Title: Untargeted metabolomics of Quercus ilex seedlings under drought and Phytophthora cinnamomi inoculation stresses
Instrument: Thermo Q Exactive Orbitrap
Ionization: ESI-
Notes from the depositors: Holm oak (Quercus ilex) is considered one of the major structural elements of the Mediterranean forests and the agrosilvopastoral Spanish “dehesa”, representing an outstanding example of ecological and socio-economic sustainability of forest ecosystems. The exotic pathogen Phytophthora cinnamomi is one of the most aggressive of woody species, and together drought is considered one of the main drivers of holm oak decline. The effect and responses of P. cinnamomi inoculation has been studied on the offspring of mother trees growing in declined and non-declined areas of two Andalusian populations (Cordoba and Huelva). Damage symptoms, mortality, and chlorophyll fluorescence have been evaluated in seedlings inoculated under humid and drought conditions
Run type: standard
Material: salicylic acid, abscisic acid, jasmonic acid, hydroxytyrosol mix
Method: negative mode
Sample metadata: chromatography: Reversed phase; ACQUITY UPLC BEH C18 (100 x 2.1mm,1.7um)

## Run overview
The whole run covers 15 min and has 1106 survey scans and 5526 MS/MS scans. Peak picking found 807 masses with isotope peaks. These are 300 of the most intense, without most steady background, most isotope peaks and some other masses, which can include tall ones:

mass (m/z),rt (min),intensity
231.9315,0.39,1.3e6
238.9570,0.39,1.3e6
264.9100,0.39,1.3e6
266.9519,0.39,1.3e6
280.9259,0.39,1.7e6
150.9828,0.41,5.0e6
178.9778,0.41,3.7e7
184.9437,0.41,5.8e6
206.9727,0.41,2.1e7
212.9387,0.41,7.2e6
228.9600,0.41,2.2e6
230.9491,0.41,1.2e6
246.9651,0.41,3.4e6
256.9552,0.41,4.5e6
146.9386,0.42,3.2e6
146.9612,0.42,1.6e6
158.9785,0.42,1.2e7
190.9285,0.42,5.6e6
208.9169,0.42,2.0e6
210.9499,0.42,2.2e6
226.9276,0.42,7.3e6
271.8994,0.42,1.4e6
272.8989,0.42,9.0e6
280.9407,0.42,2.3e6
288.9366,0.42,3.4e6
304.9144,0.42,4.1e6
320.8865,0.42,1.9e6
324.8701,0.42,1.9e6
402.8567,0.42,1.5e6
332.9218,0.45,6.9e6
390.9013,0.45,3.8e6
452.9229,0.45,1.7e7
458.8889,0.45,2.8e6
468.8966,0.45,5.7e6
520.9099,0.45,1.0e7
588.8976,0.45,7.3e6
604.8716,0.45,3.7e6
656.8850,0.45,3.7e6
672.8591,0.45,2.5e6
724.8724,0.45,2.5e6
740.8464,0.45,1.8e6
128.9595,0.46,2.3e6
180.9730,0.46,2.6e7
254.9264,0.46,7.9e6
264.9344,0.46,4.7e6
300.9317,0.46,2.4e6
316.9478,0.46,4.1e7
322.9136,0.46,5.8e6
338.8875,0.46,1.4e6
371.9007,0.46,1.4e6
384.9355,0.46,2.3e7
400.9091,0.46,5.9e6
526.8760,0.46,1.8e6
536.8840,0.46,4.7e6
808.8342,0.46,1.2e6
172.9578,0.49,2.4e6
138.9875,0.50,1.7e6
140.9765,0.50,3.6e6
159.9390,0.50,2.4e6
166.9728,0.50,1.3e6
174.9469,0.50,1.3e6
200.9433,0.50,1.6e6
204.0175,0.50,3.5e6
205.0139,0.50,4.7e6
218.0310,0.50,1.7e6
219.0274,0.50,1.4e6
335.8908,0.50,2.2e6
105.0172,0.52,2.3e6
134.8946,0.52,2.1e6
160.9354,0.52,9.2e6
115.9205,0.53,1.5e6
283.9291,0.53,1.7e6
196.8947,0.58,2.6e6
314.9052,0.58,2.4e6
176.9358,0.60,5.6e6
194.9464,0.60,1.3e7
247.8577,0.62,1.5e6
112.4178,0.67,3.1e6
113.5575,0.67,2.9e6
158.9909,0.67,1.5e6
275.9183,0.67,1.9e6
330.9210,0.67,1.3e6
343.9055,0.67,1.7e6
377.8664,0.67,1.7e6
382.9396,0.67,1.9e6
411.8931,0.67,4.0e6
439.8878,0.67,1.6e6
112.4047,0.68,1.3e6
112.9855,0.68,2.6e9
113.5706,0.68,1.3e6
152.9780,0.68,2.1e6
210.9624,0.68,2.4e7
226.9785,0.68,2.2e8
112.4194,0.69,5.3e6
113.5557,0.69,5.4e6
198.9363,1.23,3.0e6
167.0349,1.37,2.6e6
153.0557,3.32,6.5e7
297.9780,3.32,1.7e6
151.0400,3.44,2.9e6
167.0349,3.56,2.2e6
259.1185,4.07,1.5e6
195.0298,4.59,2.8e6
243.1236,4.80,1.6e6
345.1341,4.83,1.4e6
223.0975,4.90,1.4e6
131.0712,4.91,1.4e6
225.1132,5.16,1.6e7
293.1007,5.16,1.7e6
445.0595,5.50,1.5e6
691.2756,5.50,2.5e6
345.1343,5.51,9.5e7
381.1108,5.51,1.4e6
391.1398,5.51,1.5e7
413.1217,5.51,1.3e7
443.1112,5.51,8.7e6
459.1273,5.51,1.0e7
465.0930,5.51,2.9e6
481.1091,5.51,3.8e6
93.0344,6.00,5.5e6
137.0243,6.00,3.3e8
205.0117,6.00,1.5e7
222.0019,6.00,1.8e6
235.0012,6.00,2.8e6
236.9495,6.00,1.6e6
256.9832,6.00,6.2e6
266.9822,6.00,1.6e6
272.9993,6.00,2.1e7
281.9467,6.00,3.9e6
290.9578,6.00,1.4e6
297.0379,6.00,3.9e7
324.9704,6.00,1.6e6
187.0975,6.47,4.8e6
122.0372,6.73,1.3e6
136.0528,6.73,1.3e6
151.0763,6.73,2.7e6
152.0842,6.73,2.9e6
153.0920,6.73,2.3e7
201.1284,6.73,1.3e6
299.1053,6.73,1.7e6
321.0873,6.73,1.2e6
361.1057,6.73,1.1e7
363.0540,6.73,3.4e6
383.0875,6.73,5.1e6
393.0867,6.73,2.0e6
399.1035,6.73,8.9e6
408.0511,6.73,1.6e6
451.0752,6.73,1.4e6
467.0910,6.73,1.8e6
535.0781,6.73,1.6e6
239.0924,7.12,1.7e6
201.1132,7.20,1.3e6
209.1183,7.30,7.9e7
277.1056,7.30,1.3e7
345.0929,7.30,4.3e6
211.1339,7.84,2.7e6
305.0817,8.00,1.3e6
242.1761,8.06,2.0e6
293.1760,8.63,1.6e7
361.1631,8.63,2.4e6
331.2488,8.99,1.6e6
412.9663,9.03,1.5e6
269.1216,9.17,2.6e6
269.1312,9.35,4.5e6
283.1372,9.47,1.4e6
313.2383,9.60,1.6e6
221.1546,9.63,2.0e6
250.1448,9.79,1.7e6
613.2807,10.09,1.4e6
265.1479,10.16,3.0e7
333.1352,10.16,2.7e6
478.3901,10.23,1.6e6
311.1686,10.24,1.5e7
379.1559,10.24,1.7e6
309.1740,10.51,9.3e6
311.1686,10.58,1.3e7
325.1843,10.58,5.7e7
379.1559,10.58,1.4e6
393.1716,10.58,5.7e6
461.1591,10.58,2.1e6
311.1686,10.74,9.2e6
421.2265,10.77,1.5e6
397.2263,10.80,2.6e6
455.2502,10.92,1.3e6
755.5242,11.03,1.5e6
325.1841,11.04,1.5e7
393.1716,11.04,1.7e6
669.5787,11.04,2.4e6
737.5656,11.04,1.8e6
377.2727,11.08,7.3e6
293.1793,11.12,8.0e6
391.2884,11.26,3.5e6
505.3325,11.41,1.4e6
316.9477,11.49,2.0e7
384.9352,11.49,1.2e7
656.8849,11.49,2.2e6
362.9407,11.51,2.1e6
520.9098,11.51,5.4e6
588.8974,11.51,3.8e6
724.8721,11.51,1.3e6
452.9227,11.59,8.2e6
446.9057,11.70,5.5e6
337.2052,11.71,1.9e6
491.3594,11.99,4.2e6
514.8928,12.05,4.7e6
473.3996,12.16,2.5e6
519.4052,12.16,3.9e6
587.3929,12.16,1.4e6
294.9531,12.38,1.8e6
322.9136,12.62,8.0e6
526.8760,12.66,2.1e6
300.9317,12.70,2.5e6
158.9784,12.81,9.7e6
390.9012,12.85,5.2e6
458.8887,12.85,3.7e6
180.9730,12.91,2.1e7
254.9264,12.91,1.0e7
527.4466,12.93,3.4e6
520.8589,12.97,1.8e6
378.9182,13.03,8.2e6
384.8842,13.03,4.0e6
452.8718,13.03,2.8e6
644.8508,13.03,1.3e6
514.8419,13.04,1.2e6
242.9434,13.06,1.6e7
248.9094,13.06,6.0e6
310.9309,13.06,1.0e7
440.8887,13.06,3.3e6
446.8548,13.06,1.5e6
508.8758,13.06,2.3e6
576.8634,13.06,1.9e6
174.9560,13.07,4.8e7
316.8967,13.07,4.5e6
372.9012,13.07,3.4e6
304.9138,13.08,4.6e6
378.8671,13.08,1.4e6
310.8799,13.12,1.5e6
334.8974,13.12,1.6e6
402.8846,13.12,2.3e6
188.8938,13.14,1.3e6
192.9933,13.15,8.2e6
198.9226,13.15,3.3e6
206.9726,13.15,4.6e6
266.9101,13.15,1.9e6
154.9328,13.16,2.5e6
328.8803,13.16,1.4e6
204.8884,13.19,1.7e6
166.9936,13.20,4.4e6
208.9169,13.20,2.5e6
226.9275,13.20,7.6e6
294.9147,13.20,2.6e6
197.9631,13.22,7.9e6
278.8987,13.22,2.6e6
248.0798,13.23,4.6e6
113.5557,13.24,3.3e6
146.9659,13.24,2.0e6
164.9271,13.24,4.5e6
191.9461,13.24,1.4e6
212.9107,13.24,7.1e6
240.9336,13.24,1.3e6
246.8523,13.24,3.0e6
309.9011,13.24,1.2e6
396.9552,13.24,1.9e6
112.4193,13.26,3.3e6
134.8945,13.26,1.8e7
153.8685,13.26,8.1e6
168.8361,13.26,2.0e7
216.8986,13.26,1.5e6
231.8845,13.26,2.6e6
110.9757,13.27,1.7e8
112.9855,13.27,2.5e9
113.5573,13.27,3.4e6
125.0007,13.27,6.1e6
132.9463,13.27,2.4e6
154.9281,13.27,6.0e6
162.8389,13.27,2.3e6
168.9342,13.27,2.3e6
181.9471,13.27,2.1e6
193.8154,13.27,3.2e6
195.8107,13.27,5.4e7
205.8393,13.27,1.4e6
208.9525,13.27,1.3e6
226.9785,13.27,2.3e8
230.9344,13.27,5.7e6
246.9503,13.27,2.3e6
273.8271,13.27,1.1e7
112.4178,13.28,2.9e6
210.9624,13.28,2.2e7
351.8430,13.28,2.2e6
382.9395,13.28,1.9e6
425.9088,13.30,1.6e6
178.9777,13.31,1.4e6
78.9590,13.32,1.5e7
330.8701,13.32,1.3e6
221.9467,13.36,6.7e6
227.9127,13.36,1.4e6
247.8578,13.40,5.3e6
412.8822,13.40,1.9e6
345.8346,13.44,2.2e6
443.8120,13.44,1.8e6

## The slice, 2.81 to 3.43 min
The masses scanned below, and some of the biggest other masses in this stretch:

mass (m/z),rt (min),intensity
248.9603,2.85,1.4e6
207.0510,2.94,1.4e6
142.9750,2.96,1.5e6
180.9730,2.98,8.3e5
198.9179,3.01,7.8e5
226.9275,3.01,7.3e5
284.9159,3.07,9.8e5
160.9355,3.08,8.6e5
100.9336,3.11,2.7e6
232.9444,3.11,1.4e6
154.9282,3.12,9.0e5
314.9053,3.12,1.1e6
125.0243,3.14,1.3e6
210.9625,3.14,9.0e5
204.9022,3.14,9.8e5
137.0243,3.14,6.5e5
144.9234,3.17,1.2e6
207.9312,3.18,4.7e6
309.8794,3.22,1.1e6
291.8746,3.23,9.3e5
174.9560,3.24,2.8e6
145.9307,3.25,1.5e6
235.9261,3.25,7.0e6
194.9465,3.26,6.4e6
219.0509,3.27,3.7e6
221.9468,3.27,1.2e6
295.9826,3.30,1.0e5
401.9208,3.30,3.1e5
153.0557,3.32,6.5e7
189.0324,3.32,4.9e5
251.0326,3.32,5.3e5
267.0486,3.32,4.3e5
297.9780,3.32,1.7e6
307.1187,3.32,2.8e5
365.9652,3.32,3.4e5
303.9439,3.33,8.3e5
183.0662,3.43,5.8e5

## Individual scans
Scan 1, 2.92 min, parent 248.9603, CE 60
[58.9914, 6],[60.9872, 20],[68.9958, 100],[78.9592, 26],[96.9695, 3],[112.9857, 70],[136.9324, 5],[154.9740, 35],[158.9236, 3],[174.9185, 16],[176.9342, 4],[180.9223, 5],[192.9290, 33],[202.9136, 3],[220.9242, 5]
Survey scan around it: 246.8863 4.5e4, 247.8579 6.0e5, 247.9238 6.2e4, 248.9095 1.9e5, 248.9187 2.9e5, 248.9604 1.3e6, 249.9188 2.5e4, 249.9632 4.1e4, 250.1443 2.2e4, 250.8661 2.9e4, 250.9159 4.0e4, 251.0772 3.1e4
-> The ion is C4F6NaO4-. This ion alone may not settle the call. Estimated probability 0.96.
Peaks: 68.9958 CF3-; 112.9857 C2F3O2-; 154.9740 C2F4NaO2- (C2F2O2 lost)

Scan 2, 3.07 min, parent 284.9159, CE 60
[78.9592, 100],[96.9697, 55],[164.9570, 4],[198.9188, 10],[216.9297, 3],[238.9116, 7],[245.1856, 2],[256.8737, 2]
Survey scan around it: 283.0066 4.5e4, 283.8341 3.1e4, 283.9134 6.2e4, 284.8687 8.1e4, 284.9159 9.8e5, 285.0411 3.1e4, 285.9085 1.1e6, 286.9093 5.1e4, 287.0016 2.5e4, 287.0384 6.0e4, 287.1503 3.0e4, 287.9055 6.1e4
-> Likely inorganic or metal-containing ion. Estimated probability 0.80.

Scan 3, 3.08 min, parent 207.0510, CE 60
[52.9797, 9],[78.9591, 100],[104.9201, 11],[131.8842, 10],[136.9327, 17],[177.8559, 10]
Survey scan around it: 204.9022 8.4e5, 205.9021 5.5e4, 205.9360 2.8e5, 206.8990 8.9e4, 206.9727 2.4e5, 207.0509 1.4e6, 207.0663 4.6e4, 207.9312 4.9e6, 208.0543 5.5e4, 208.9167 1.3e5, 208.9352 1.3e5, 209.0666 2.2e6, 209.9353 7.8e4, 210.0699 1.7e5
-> The ion is C7H11O7-. This scan alone may not settle the call. Some main peaks are unassigned, so the spectrum may be mixed.

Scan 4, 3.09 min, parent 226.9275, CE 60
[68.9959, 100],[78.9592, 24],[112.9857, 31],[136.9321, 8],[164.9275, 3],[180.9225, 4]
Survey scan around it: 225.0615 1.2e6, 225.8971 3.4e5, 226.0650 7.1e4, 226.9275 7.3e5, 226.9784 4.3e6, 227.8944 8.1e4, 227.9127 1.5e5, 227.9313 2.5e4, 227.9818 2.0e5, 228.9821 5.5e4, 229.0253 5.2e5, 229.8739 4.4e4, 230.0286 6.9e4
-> Likely inorganic or metal-containing ion. Estimated probability 0.80. The spectrum may be mixed.

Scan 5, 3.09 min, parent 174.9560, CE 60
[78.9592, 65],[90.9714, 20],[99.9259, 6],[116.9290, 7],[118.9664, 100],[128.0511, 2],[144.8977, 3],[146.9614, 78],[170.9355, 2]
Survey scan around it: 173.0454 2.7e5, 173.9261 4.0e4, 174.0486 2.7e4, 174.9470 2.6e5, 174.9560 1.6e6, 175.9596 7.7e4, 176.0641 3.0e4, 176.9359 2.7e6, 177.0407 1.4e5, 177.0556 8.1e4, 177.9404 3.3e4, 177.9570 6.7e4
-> Likely inorganic or metal-containing ion. Estimated probability 0.80.

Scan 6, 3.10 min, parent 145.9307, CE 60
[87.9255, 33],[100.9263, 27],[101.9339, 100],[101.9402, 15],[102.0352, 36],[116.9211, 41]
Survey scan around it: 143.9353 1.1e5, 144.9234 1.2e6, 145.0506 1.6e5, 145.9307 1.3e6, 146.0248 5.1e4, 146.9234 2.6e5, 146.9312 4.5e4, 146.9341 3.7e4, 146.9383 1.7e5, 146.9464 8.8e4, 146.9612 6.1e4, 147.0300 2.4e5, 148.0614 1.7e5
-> Likely inorganic or metal-containing ion. Estimated probability 0.80.

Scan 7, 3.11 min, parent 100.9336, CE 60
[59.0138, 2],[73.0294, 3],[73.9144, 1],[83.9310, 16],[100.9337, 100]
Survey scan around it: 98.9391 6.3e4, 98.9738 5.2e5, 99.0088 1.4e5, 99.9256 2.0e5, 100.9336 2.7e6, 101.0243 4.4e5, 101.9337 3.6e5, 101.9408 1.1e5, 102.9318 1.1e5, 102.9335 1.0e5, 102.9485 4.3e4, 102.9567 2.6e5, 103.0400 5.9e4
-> Likely inorganic or metal-containing ion. This scan alone may not settle the call. Estimated probability 0.78.

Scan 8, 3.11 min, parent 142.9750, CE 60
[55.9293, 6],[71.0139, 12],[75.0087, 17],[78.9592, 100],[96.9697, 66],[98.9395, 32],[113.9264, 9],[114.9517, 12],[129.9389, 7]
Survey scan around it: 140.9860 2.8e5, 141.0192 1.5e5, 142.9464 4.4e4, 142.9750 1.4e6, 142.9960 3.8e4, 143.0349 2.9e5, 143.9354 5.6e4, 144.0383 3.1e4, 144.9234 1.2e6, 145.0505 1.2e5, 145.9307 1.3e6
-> Best ion formula, uncertain: CH4O6P-. Estimated probability 0.87.
Peaks: 78.9592 O3P- (CH2O2 + H2O lost); 96.9697 H2O4P- (CH2O2 lost)

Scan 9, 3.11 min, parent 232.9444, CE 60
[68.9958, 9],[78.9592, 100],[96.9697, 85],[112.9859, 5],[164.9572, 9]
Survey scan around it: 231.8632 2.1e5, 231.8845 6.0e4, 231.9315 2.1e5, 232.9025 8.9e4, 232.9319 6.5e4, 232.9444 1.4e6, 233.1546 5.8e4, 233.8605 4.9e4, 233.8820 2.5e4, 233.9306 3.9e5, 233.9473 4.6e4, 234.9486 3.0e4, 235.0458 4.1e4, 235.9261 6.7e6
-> Likely inorganic or metal-containing ion. Estimated probability 0.80.

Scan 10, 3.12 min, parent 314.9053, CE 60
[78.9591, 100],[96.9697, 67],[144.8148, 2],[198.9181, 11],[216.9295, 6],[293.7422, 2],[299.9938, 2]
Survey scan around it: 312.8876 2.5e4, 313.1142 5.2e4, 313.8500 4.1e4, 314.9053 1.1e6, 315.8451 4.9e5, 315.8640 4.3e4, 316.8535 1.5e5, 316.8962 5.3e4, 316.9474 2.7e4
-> Likely inorganic or metal-containing ion. Estimated probability 0.80.

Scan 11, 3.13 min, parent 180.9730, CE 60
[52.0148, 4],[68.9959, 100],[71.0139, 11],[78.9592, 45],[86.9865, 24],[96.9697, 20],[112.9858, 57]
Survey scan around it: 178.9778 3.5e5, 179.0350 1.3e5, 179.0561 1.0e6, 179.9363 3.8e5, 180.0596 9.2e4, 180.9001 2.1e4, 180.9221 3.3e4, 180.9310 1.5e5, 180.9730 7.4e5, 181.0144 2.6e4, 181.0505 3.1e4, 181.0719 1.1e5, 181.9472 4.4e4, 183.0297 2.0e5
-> Likely inorganic or metal-containing ion. Estimated probability 0.80.

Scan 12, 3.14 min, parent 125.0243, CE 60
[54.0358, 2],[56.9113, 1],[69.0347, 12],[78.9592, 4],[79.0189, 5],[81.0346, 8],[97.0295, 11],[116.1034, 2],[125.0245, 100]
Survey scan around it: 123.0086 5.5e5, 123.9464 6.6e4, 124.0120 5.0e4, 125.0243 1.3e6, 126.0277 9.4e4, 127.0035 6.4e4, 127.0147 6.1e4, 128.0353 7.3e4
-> The ion is C6H5O3-. Estimated probability 1.00. Class: Phenols.
Peaks: 69.0347 C4H5O- (C2O2 lost); 79.0189 C5H3O- (CH2O2 lost); 81.0346 C5H5O- (CO2 lost); 97.0295 C5H5O2- (CO lost); 125.0245 C6H5O3- precursor

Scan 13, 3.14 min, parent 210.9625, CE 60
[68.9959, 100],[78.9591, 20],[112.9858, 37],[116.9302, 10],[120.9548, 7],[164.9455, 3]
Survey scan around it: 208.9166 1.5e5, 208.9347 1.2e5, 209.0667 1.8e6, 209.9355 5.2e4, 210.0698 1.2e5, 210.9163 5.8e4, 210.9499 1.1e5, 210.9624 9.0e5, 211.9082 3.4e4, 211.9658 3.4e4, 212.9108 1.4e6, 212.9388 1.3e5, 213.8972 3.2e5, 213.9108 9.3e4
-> Best ion formula, uncertain: C2H5NaO8P-. This ion alone may not settle the call. Estimated probability 0.85.
Peaks: 68.9959 CH2NaO2-; 78.9591 O3P-; 112.9858 C2H2NaO4- (H3PO4 lost)

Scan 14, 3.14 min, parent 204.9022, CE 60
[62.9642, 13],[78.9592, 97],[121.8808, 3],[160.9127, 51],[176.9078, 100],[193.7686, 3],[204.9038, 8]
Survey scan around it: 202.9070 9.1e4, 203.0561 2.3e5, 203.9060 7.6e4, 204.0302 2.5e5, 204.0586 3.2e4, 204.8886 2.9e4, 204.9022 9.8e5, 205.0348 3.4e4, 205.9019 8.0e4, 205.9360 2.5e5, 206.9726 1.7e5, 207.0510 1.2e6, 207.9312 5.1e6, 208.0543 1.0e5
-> Likely inorganic or metal-containing ion. Estimated probability 0.80.

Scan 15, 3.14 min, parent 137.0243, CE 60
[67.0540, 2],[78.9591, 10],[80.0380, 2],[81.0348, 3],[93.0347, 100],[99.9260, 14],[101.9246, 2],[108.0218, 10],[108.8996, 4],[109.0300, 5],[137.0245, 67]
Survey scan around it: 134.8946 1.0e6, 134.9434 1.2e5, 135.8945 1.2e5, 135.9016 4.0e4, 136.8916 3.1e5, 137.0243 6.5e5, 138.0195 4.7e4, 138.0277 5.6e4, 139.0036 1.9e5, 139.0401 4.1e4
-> Ion C7H5O3-, likely [M-H]- of C7H6O3; structure open. Estimated probability 0.98. Class: Benzene and substituted derivatives.
Peaks: 93.0347 C6H5O- (CO2 lost); 109.0300 C6H5O2- (CO lost); 137.0245 C7H5O3- precursor

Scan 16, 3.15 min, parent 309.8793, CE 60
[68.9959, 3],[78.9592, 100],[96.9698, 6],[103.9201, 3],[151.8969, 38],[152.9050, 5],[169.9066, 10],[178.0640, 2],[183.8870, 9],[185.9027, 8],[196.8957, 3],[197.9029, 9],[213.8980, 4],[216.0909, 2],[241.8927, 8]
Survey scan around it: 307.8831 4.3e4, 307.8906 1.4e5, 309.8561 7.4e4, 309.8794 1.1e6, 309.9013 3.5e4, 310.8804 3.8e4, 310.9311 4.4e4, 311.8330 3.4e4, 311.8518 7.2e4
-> Likely inorganic or metal-containing ion. Estimated probability 0.80.

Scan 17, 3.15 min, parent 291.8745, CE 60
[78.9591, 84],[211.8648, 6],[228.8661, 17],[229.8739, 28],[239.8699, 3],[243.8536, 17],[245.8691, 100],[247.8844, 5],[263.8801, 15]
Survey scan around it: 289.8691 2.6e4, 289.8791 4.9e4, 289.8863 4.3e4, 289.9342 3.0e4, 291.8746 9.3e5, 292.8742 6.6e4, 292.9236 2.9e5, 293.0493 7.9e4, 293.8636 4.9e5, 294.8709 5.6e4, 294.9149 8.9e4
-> Likely inorganic or metal-containing ion. Estimated probability 0.80.

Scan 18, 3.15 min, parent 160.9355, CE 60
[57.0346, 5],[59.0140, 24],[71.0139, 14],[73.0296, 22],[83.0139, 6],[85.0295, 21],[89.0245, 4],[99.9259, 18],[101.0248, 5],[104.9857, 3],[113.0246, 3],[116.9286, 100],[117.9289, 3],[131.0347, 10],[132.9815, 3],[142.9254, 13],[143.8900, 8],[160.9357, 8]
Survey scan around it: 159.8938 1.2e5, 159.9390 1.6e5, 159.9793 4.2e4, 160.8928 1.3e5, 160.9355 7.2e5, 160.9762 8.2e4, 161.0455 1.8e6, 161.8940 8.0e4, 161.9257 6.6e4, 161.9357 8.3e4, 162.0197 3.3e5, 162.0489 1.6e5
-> Likely inorganic or metal-containing ion. Estimated probability 0.80. The spectrum may be mixed.

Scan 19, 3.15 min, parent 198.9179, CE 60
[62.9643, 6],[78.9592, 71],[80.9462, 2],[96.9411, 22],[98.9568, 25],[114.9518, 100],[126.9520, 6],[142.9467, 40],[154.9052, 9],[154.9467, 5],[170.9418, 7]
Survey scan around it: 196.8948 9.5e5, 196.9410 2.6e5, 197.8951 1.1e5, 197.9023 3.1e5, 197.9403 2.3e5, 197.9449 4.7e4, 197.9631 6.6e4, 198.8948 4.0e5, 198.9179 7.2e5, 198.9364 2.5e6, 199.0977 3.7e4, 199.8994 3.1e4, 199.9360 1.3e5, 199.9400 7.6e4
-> Likely inorganic or metal-containing ion. Estimated probability 0.80. The spectrum may be mixed.

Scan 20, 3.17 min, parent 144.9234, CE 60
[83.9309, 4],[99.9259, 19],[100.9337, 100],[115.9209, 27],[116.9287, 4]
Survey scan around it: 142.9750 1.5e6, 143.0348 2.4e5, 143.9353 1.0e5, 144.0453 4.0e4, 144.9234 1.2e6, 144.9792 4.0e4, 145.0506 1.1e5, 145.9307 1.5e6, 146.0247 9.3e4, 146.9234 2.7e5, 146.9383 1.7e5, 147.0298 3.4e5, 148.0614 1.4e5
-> Likely inorganic or metal-containing ion. Estimated probability 0.80.

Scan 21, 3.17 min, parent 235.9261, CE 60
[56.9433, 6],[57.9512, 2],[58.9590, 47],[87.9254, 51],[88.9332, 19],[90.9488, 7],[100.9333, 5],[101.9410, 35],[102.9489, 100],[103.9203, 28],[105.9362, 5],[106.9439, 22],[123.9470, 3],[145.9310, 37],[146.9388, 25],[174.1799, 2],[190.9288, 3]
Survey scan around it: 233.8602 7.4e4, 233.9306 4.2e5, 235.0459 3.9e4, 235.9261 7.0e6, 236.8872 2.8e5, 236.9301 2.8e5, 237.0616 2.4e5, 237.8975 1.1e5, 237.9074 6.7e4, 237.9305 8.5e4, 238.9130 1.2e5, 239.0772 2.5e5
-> Likely inorganic or metal-containing ion. Estimated probability 0.80.

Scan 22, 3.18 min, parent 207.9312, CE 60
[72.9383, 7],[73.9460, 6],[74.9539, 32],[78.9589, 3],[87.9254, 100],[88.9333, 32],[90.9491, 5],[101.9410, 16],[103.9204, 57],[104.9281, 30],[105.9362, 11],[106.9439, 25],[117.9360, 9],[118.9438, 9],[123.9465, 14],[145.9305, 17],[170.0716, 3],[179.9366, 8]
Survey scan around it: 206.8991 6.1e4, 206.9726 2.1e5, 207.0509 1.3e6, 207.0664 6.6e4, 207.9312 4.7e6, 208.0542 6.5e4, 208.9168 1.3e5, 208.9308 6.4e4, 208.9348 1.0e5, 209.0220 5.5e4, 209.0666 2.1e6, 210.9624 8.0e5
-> Likely inorganic or metal-containing ion. Estimated probability 0.80.

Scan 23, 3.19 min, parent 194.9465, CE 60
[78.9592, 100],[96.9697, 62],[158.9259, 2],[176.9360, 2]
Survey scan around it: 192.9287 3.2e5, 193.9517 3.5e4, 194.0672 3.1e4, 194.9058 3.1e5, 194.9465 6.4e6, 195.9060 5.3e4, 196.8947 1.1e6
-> Likely inorganic or metal-containing ion. Estimated probability 0.80.

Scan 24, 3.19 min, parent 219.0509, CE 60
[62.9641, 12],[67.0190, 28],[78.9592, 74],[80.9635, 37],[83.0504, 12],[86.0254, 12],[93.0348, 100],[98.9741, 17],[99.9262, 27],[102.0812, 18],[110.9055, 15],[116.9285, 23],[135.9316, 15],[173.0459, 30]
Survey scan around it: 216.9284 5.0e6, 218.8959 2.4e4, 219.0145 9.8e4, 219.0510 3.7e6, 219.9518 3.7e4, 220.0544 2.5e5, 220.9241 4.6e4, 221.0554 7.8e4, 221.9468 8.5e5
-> The ion is C8H11O7-. This scan alone may not settle the call. Some main peaks are unassigned, so the spectrum may be mixed.

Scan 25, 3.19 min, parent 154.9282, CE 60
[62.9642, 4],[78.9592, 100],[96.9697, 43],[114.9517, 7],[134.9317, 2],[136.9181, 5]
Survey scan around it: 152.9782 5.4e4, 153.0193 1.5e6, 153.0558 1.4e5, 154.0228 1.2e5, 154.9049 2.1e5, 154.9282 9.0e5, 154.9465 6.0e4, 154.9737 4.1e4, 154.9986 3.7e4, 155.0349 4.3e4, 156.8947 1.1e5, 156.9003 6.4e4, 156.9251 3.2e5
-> Likely inorganic or metal-containing ion. Estimated probability 0.80.

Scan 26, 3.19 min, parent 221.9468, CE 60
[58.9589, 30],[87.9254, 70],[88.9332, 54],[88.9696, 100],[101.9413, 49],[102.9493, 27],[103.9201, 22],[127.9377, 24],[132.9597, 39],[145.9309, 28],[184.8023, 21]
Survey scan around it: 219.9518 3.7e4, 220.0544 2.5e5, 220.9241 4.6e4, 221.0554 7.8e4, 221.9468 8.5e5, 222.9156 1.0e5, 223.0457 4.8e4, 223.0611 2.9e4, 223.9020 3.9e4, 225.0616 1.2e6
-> Likely inorganic or metal-containing ion. Estimated probability 0.80.

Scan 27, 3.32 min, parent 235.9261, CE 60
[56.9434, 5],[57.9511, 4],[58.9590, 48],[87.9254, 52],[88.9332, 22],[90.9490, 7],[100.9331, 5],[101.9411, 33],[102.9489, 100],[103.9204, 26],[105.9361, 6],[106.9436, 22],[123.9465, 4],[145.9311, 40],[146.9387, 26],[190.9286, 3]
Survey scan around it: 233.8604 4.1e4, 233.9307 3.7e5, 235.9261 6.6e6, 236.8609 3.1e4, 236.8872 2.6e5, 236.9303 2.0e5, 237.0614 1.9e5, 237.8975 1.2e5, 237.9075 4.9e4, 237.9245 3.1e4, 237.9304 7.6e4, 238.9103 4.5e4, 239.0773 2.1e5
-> Likely inorganic or metal-containing ion. Estimated probability 0.80.

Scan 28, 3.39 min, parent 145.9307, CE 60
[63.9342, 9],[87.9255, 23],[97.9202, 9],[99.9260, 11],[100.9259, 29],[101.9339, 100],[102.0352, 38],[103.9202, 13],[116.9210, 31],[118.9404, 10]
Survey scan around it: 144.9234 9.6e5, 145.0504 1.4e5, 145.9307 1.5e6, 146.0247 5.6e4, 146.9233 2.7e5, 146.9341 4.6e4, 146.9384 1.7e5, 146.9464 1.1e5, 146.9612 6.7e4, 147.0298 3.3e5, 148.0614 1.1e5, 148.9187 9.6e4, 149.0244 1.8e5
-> Likely inorganic or metal-containing ion. Estimated probability 0.80.

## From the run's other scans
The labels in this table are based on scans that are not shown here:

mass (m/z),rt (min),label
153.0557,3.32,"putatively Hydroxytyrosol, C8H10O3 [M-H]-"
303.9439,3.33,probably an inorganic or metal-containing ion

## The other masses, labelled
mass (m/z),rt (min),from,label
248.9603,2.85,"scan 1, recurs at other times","probably C4F6NaO4- (perhaps background, or a peak's tail)"
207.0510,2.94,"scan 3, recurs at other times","probably C7H11O7- (the spectrum may be mixed) (perhaps background, or a peak's tail)"
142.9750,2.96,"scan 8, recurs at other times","tentatively CH4O6P- (perhaps background, or a peak's tail)"
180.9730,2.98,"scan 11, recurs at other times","probably an inorganic or metal-containing ion (perhaps background, or a peak's tail)"
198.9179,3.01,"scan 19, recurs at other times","probably an inorganic or metal-containing ion (perhaps background, or a peak's tail)"
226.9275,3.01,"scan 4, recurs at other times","probably an inorganic or metal-containing ion (perhaps background, or a peak's tail)"
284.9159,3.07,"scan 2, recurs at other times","probably an inorganic or metal-containing ion (perhaps background, or a peak's tail)"
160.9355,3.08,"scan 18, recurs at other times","probably an inorganic or metal-containing ion (perhaps background, or a peak's tail)"
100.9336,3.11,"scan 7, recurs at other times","probably an inorganic or metal-containing ion (perhaps background, or a peak's tail)"
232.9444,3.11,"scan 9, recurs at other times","probably an inorganic or metal-containing ion (perhaps background, or a peak's tail)"
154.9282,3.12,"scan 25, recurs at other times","probably an inorganic or metal-containing ion (perhaps background, or a peak's tail)"
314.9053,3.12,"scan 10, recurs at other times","probably an inorganic or metal-containing ion (perhaps background, or a peak's tail)"
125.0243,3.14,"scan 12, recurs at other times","C6H5O3- (perhaps background, or a peak's tail)"
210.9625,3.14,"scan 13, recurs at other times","tentatively C2H5NaO8P- (perhaps background, or a peak's tail)"
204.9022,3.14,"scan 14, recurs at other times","probably an inorganic or metal-containing ion (perhaps background, or a peak's tail)"
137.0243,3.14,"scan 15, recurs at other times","probably C7H6O3 [M-H]- (perhaps background, or a peak's tail)"
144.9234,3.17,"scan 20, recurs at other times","probably an inorganic or metal-containing ion (perhaps background, or a peak's tail)"
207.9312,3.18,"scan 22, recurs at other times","probably an inorganic or metal-containing ion (perhaps background, or a peak's tail)"
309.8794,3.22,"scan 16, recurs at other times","probably an inorganic or metal-containing ion (perhaps background, or a peak's tail)"
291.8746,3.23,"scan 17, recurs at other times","probably an inorganic or metal-containing ion (perhaps background, or a peak's tail)"
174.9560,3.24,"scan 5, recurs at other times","probably an inorganic or metal-containing ion (perhaps background, or a peak's tail)"
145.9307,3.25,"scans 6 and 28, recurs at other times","probably an inorganic or metal-containing ion (perhaps background, or a peak's tail)"
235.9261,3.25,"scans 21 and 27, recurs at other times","probably an inorganic or metal-containing ion (perhaps background, or a peak's tail)"
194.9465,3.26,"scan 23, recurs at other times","probably an inorganic or metal-containing ion (perhaps background, or a peak's tail)"
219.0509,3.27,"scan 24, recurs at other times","probably C8H11O7- (the spectrum may be mixed) (perhaps background, or a peak's tail)"
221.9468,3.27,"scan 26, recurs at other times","probably an inorganic or metal-containing ion (perhaps background, or a peak's tail)"
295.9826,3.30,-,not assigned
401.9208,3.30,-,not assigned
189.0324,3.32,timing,probably [M+Cl]- of the molecule that gives 153.0557 (putatively Hydroxytyrosol)
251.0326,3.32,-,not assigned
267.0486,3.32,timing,probably [M+CF3COO]- of the molecule that gives 153.0557 (putatively Hydroxytyrosol)
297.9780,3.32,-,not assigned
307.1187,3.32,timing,probably [2M-H]- of the molecule that gives 153.0557 (putatively Hydroxytyrosol)
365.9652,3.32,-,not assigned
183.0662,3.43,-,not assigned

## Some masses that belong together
- At 3.32 min, 4 masses probably come from one molecule, putatively Hydroxytyrosol (C8H10O3): 153.0557 [M-H]-, 189.0324 [M+Cl]-, 267.0486 [M+CF3COO]- and 307.1187 [2M-H]-.